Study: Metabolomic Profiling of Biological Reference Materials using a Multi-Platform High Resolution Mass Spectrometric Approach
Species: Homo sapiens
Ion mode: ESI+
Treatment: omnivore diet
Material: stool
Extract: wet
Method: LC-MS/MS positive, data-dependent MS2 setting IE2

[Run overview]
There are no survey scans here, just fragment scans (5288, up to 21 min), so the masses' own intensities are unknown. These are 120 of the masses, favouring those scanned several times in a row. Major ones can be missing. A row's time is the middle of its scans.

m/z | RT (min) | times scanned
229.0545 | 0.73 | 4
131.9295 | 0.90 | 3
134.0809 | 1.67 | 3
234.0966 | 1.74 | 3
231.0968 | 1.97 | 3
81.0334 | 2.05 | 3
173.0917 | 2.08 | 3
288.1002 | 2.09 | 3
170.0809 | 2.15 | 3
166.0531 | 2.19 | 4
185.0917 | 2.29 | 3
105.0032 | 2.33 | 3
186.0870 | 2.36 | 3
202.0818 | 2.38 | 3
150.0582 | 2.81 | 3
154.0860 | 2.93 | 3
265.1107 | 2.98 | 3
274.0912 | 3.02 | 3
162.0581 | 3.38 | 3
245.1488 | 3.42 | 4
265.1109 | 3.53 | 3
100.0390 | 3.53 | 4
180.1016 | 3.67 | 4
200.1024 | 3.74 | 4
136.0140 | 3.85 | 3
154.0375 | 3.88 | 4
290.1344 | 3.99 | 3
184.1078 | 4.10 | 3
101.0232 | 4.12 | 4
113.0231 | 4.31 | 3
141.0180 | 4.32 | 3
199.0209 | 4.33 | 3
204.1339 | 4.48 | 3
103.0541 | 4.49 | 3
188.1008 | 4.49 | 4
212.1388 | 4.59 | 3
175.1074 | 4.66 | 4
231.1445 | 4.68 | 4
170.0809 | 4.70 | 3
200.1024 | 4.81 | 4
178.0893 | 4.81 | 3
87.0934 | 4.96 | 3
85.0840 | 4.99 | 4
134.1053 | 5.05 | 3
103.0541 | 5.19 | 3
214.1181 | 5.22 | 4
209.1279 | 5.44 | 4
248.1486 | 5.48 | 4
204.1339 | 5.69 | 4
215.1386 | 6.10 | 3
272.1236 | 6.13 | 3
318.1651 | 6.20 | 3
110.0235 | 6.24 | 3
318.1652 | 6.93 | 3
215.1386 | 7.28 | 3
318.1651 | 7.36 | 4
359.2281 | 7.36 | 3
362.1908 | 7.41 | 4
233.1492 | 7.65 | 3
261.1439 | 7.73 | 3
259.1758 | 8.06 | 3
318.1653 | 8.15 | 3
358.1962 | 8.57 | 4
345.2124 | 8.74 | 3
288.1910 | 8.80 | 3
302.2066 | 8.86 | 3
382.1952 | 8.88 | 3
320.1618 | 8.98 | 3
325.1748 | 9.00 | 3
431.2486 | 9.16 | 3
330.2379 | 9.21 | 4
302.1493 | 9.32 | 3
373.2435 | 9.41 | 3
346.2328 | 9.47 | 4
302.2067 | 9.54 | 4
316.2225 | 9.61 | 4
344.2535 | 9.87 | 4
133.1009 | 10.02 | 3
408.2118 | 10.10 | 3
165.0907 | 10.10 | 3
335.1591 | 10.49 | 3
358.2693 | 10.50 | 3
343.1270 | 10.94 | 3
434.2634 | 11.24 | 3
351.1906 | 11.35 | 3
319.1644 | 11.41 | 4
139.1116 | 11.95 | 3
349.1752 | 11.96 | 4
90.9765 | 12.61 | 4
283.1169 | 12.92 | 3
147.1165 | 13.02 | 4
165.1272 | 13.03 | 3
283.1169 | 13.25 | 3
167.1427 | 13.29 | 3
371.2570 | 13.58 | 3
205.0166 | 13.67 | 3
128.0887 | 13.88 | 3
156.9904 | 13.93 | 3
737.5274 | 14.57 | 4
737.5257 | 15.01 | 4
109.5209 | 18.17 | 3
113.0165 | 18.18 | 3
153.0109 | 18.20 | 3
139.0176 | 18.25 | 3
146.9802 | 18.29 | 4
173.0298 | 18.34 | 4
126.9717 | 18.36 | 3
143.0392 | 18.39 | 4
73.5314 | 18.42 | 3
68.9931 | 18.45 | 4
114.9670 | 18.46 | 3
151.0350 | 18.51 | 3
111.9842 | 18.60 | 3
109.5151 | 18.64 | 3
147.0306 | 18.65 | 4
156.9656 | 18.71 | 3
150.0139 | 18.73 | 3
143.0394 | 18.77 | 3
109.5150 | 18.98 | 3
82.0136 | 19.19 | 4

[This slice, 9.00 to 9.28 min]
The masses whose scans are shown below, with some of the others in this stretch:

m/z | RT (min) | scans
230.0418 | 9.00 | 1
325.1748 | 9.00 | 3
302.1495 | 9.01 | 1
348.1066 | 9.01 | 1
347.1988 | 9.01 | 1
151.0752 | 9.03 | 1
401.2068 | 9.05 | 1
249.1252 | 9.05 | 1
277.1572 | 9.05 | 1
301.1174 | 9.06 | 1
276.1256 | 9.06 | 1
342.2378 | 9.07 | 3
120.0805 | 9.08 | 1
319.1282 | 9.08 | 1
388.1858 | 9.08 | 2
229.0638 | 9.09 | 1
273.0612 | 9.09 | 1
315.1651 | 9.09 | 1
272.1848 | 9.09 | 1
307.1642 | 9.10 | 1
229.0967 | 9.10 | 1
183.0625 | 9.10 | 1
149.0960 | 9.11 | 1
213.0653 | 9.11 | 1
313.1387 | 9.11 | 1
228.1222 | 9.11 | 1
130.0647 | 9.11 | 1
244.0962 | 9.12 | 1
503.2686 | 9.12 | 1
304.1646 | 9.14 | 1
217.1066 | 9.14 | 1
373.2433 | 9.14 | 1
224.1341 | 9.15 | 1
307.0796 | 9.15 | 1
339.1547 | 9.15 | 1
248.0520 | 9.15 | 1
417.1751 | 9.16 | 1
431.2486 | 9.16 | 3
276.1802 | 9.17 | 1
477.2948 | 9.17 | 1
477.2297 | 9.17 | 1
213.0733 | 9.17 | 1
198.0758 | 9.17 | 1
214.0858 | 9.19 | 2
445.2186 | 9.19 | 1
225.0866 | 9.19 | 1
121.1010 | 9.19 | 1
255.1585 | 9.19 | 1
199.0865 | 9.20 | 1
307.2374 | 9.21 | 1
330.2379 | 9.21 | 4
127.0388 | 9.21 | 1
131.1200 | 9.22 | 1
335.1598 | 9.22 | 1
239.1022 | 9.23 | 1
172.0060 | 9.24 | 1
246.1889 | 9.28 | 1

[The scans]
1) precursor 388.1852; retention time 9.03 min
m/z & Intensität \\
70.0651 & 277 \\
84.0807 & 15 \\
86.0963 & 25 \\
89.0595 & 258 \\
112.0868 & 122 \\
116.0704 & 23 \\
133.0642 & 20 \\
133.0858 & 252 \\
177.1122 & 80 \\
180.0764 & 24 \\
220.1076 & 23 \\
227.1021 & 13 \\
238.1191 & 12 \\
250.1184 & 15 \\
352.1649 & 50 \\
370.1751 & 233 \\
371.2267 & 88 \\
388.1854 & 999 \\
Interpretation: Formula only (level 4): C20H25N3O5, [M+H]+.

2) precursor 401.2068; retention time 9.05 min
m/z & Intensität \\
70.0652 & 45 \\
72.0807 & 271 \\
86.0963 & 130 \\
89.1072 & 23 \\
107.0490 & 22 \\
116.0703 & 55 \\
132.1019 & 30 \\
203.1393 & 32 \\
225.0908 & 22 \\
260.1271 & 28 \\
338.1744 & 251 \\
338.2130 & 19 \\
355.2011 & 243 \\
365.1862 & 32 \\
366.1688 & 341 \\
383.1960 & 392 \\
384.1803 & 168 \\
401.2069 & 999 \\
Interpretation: Likely formula C22H28N2O5 ([M+H]+, ion C22H29N2O5+).

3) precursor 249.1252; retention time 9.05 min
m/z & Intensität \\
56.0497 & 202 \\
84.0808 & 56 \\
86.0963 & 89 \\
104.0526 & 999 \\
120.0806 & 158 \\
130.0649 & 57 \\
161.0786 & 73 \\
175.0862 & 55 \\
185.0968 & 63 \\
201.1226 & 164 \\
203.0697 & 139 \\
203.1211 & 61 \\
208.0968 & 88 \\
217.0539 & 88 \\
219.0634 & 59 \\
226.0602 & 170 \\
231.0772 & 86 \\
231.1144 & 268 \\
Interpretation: Losses from the precursor: H2O to 231.1144, CH4S to 201.1226. By mass alone: 86.0963 C5H12N+, 84.0808 C5H10N+, 56.0497 C3H6N+. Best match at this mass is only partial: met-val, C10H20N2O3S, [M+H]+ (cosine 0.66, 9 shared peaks).

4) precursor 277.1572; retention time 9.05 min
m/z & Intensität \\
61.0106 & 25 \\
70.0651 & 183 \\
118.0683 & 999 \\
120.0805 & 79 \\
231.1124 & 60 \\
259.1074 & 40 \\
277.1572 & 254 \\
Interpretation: Likely formula C12H24N2O3S ([M+H]+, ion C12H25N2O3S+). Likely class: Carboxylic acids and derivatives.

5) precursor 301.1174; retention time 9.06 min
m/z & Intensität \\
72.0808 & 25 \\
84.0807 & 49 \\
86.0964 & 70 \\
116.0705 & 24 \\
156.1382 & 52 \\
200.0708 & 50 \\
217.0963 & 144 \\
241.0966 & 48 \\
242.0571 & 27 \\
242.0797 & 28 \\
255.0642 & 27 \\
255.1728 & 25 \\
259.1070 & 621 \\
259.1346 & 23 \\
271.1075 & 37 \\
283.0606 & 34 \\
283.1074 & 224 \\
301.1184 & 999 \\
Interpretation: The ion is C16H17N2O4+. Likely class: Benzene and substituted derivatives.

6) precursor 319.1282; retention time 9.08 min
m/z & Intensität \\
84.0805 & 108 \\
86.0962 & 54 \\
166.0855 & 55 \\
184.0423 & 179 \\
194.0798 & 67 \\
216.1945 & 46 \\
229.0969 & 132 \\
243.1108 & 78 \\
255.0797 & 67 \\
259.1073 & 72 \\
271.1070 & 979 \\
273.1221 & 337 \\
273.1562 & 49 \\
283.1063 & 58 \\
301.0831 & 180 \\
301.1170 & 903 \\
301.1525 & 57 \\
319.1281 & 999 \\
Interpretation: Losses from the precursor: H2O to 301.1170, CH2O2 to 273.1221. Likely formula C16H18N2O5 ([M+H]+, ion C16H19N2O5+).

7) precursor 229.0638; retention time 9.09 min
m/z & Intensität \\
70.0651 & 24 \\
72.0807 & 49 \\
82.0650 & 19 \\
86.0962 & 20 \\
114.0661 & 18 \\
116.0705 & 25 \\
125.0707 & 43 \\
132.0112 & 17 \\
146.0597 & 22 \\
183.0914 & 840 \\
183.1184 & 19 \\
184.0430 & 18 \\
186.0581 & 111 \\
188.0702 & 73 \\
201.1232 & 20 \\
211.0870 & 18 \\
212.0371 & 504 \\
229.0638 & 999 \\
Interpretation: Losses from the precursor: NH3 to 212.0371, HNCO to 186.0581. Best ion formula, uncertain: C9H13N2O3S+. This spectrum alone may not be enough to confirm it.

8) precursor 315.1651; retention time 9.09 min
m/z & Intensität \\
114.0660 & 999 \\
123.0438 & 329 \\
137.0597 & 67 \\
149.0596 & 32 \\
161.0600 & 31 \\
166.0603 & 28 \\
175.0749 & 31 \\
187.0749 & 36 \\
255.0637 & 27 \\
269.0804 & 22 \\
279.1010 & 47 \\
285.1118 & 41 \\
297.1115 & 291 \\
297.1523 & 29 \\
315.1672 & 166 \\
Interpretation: By mass alone: 114.0660 C4H8N3O+.

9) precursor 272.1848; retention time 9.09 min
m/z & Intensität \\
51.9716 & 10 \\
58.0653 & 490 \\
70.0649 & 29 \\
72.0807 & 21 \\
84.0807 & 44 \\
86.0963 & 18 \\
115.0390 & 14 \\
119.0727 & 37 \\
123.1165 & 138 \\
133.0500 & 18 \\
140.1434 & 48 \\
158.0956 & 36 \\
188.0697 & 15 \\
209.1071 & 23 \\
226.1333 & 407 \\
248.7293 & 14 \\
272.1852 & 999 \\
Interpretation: Likely formula C14H25NO4 ([M+H]+, ion C14H26NO4+).
Chance of each structure for C14H25NO4 [M+H]+:
  17% COC(=O)CCC(=O)OC1CC(C)(C)NC(C)(C)C1
  11% CC1(C)CC(OC(=O)CCCC(=O)O)CC(C)(C)N1
  4% CC(CC(=O)OC1CC(C)(C)NC(C)(C)C1)C(=O)O
  68% not listed

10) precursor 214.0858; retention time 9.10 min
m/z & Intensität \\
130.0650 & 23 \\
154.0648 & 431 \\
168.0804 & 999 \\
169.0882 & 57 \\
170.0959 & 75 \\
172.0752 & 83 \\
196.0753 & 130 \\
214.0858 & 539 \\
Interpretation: Likely formula C13H11NO2 ([M+H]+, ion C13H12NO2+).

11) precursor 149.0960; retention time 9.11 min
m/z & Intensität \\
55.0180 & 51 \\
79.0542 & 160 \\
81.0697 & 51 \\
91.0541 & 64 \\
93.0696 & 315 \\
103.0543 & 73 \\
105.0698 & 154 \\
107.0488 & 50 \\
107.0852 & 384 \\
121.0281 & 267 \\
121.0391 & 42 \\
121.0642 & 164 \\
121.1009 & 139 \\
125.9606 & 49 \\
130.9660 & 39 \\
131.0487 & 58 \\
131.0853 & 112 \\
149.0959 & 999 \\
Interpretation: The ion is C10H13O+.

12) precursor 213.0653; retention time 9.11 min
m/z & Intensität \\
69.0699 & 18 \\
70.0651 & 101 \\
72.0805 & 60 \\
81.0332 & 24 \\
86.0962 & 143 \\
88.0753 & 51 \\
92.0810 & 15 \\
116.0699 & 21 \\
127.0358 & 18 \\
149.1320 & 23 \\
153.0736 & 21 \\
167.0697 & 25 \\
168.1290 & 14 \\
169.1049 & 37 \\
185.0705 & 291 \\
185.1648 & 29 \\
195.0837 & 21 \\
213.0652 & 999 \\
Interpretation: Losses from the precursor: CO to 185.0705. The ion is C12H9N2O2+. This ion alone may not settle the call.

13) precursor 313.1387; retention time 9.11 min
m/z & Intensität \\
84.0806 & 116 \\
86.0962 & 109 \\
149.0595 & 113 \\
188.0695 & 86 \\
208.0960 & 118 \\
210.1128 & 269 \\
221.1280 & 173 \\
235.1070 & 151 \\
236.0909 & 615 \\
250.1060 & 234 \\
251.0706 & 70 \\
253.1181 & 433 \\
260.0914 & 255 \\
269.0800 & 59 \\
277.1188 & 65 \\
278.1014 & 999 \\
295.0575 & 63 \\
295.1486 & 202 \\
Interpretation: Losses from the precursor: H2O + NH3 to 278.1014, C2H4O2 to 253.1181. Best ion formula, uncertain: C14H21N2O6+.

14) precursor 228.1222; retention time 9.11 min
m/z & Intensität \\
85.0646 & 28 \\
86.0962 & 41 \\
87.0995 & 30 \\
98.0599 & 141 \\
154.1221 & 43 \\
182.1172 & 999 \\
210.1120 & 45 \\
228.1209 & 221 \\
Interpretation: Likely formula C11H17NO4 ([M+H]+, ion C11H18NO4+). Likely class: Carboxylic acids and derivatives.

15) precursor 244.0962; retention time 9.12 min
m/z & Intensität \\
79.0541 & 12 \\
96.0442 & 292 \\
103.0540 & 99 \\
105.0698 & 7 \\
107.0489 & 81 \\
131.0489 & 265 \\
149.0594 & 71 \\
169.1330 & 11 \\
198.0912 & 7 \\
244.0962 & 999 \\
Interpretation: The ion is C14H14NO3+. Likely class: Phenylpropanoic acids.

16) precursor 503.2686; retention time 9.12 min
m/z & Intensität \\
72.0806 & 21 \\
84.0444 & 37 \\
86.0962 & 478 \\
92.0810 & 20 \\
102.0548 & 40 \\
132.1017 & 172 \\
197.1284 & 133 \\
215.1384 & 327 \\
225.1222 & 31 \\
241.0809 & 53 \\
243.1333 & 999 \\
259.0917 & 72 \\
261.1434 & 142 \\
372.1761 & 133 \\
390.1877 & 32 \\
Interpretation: Tentatively CC(C)CC(N)C(=O)NC(CCC(=O)O)C(=O)NC(CCC(=O)O)C(=O)NC(CC(C)C)C(=O)O or a related isomer (C22H38N4O9, [M+H]+). Likely class: Polypeptides.
Chance of each structure for C22H38N4O9 [M+H]+:
  24% CC(C)CC(N)C(=O)NC(CCC(=O)O)C(=O)NC(CCC(=O)O)C(=O)NC(CC(C)C)C(=O)O
  76% not listed

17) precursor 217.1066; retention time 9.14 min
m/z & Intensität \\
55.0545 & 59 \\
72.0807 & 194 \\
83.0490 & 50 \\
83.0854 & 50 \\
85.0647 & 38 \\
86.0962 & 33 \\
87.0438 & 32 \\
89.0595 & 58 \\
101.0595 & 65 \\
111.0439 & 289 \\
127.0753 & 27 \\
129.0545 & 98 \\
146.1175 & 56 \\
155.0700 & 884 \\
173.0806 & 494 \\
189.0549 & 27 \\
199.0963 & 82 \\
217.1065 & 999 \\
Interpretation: The ion is C10H17O5+.

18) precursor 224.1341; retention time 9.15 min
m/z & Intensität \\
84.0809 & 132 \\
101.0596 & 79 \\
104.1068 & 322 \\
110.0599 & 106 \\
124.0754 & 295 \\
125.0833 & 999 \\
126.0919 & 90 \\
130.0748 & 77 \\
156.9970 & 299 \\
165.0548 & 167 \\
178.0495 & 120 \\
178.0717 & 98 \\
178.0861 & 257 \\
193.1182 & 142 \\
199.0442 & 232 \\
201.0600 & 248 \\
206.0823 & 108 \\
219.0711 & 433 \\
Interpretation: No confident match or formula.

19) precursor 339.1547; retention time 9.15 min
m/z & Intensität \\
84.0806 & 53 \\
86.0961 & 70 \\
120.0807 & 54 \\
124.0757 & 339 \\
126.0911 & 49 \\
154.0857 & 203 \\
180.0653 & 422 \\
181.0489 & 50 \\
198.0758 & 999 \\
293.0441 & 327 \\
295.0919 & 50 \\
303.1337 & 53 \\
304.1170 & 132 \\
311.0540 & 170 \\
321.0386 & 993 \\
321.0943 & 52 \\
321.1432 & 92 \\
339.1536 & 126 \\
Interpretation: Losses from the precursor: H2O + NH3 to 304.1170. Likely formula C16H22N2O6 ([M+H]+, ion C16H23N2O6+).
Chance of each structure for C16H22N2O6 [M+H]+:
  19% CC(C)CC(NC(=O)CN1C(=O)C2C3CCC(O3)C2C1=O)C(=O)O
  14% CCC(C)C(NC(=O)CN1C(=O)C2C3CCC(O3)C2C1=O)C(=O)O
  7% CCCCC(NC(=O)CN1C(=O)C2C3CCC(O3)C2C1=O)C(=O)O
  60% not listed

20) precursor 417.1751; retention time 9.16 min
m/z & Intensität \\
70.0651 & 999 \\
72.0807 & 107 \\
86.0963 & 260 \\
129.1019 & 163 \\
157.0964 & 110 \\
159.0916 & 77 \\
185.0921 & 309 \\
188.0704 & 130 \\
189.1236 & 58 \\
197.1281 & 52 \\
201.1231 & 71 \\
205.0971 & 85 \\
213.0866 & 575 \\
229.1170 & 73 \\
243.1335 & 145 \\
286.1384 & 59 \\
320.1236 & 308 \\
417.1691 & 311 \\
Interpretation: Likely O=C(O)CC(NC(=O)C1CCCN1)C(=O)NC(Cc1c[nH]c2ccccc12)C(=O)O or a close isomer (C20H24N4O6, [M+H]+). Likely class: Carboxylic acids and derivatives.

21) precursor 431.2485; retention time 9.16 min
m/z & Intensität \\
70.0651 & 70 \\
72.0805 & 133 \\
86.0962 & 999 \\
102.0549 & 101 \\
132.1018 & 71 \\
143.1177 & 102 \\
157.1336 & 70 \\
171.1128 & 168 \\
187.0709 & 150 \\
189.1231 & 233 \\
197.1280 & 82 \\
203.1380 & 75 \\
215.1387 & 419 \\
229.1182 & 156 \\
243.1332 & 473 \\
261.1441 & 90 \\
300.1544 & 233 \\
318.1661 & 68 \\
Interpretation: Likely formula C19H34N4O7 ([M+H]+, ion C19H35N4O7+). Likely class: Polypeptides.

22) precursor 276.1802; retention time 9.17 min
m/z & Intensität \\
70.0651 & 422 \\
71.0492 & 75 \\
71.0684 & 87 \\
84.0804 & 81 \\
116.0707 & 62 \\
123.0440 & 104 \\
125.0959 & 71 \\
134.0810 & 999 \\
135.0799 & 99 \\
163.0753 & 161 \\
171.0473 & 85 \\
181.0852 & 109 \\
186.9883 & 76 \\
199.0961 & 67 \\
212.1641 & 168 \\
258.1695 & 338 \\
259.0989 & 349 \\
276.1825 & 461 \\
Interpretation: Likely formula C13H25NO5 ([M+H]+, ion C13H26NO5+). Likely class: Carboxylic acids and derivatives.

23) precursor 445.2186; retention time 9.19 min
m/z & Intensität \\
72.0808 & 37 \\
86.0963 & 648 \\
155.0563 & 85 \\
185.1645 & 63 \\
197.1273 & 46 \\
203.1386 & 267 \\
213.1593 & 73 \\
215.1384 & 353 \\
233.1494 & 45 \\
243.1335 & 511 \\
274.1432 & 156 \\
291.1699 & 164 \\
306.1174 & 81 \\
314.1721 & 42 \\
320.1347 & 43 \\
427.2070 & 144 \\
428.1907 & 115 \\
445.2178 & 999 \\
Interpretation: Best ion formula, uncertain: C21H29N6O5+.

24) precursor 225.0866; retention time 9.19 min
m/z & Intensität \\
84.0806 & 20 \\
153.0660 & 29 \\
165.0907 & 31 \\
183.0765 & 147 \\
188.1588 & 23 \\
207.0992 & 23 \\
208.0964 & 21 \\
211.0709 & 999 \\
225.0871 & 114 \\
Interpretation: Losses from the precursor: C2H2O to 183.0765. Likely formula C10H12N2O4 ([M+H]+, ion C10H13N2O4+).

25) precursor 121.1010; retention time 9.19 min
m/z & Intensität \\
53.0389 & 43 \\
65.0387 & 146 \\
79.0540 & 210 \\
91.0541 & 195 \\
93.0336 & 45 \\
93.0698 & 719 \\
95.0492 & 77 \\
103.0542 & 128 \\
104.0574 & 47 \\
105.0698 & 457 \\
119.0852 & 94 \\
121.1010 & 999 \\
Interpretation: The ion is C9H13+.

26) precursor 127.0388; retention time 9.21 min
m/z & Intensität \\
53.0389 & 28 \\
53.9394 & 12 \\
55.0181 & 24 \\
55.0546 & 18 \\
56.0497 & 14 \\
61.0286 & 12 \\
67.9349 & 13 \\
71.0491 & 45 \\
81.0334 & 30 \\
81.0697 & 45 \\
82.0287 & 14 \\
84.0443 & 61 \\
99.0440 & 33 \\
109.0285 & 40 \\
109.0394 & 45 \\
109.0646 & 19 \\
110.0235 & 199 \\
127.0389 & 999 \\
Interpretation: Losses from the precursor: H2O to 109.0285, CO to 99.0440, CH2O2 to 81.0334, C2H2O3 to 53.0389. The ion is C6H7O3+.

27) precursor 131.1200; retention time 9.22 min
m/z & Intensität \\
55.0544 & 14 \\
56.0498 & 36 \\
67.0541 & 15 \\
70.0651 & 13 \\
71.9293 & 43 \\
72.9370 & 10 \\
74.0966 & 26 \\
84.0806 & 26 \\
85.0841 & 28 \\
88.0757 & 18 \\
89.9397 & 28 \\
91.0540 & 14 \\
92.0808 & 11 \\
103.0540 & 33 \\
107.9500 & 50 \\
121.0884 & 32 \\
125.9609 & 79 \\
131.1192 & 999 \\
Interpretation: By mass alone: 56.0498 C3H6N+, 55.0544 C4H7+.

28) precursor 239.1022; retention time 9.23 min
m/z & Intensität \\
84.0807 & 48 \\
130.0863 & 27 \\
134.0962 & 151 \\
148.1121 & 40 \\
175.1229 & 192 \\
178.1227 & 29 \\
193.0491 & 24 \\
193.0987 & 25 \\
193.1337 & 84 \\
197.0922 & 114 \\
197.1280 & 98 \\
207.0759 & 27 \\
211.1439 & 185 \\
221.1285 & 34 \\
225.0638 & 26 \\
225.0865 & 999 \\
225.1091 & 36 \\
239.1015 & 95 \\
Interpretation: Likely formula C11H14N2O4 ([M+H]+, ion C11H15N2O4+).

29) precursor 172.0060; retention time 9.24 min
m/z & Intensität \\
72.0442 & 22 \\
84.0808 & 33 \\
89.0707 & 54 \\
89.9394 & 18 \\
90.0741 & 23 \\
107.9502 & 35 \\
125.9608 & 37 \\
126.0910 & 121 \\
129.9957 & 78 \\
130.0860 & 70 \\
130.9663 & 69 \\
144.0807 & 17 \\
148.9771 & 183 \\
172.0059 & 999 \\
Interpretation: Losses from the precursor: C2H2O to 129.9957.

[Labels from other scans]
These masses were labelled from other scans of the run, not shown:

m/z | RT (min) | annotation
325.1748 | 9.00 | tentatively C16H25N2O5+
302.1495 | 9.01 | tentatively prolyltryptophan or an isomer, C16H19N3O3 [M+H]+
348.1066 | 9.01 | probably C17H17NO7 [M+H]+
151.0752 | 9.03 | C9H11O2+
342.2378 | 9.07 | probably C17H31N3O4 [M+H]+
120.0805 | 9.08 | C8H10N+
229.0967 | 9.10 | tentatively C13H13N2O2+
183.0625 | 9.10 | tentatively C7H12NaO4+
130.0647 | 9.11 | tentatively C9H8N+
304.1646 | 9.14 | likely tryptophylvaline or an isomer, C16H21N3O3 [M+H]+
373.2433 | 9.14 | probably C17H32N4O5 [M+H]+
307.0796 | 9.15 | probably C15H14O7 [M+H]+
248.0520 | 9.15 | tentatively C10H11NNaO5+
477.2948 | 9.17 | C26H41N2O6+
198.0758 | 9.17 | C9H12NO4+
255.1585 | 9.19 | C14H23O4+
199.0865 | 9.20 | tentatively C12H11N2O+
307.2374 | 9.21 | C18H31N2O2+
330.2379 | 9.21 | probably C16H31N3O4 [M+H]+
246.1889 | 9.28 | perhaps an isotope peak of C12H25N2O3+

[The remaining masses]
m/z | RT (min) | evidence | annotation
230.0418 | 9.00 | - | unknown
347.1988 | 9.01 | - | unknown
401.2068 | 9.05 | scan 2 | probably C22H28N2O5 [M+H]+
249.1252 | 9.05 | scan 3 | unknown
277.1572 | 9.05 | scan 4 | probably C12H24N2O3S [M+H]+
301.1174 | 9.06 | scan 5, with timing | probably [M+H-H2O]+ of the molecule that gives 319.1282 (C16H18N2O5)
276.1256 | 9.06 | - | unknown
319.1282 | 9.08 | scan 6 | probably C16H18N2O5 [M+H]+
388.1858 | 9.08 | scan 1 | probably C20H25N3O5 [M+H]+
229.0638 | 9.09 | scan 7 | tentatively C9H13N2O3S+
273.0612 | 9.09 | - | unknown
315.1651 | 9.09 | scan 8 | unknown
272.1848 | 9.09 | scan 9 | probably C14H25NO4 [M+H]+
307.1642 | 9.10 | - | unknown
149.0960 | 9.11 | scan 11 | C10H13O+
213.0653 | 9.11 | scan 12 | probably C12H9N2O2+
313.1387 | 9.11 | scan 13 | tentatively C14H21N2O6+
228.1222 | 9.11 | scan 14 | probably C11H17NO4 [M+H]+
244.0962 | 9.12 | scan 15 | C14H14NO3+
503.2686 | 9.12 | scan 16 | tentatively CC(C)CC(N)C(=O)NC(CCC(=O)O)C(=O)NC(CCC(=O)O)C(=O)NC(CC(C)C)C(=O)O or an isomer, C22H38N4O9 [M+H]+
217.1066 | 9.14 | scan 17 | C10H17O5+
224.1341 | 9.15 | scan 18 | unknown
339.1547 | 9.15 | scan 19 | probably C16H22N2O6 [M+H]+
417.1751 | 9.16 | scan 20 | likely O=C(O)CC(NC(=O)C1CCCN1)C(=O)NC(Cc1c[nH]c2ccccc12)C(=O)O or an isomer, C20H24N4O6 [M+H]+
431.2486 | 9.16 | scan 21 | probably C19H34N4O7 [M+H]+
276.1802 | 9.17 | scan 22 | probably C13H25NO5 [M+H]+
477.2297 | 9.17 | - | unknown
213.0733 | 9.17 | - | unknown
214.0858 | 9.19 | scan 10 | probably C13H11NO2 [M+H]+
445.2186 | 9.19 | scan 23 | tentatively C21H29N6O5+
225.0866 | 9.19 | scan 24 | probably C10H12N2O4 [M+H]+
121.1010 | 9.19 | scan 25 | C9H13+
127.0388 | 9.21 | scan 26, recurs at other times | probably C6H7O3+ (perhaps background, or a peak's tail)
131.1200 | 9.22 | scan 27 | unknown
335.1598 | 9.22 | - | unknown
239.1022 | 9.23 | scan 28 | probably C11H14N2O4 [M+H]+
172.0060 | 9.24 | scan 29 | unknown

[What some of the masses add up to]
- At 9.08 min, 2 masses probably come from one molecule, C16H18N2O5: 319.1282 [M+H]+ and 301.1174 [M+H-H2O]+.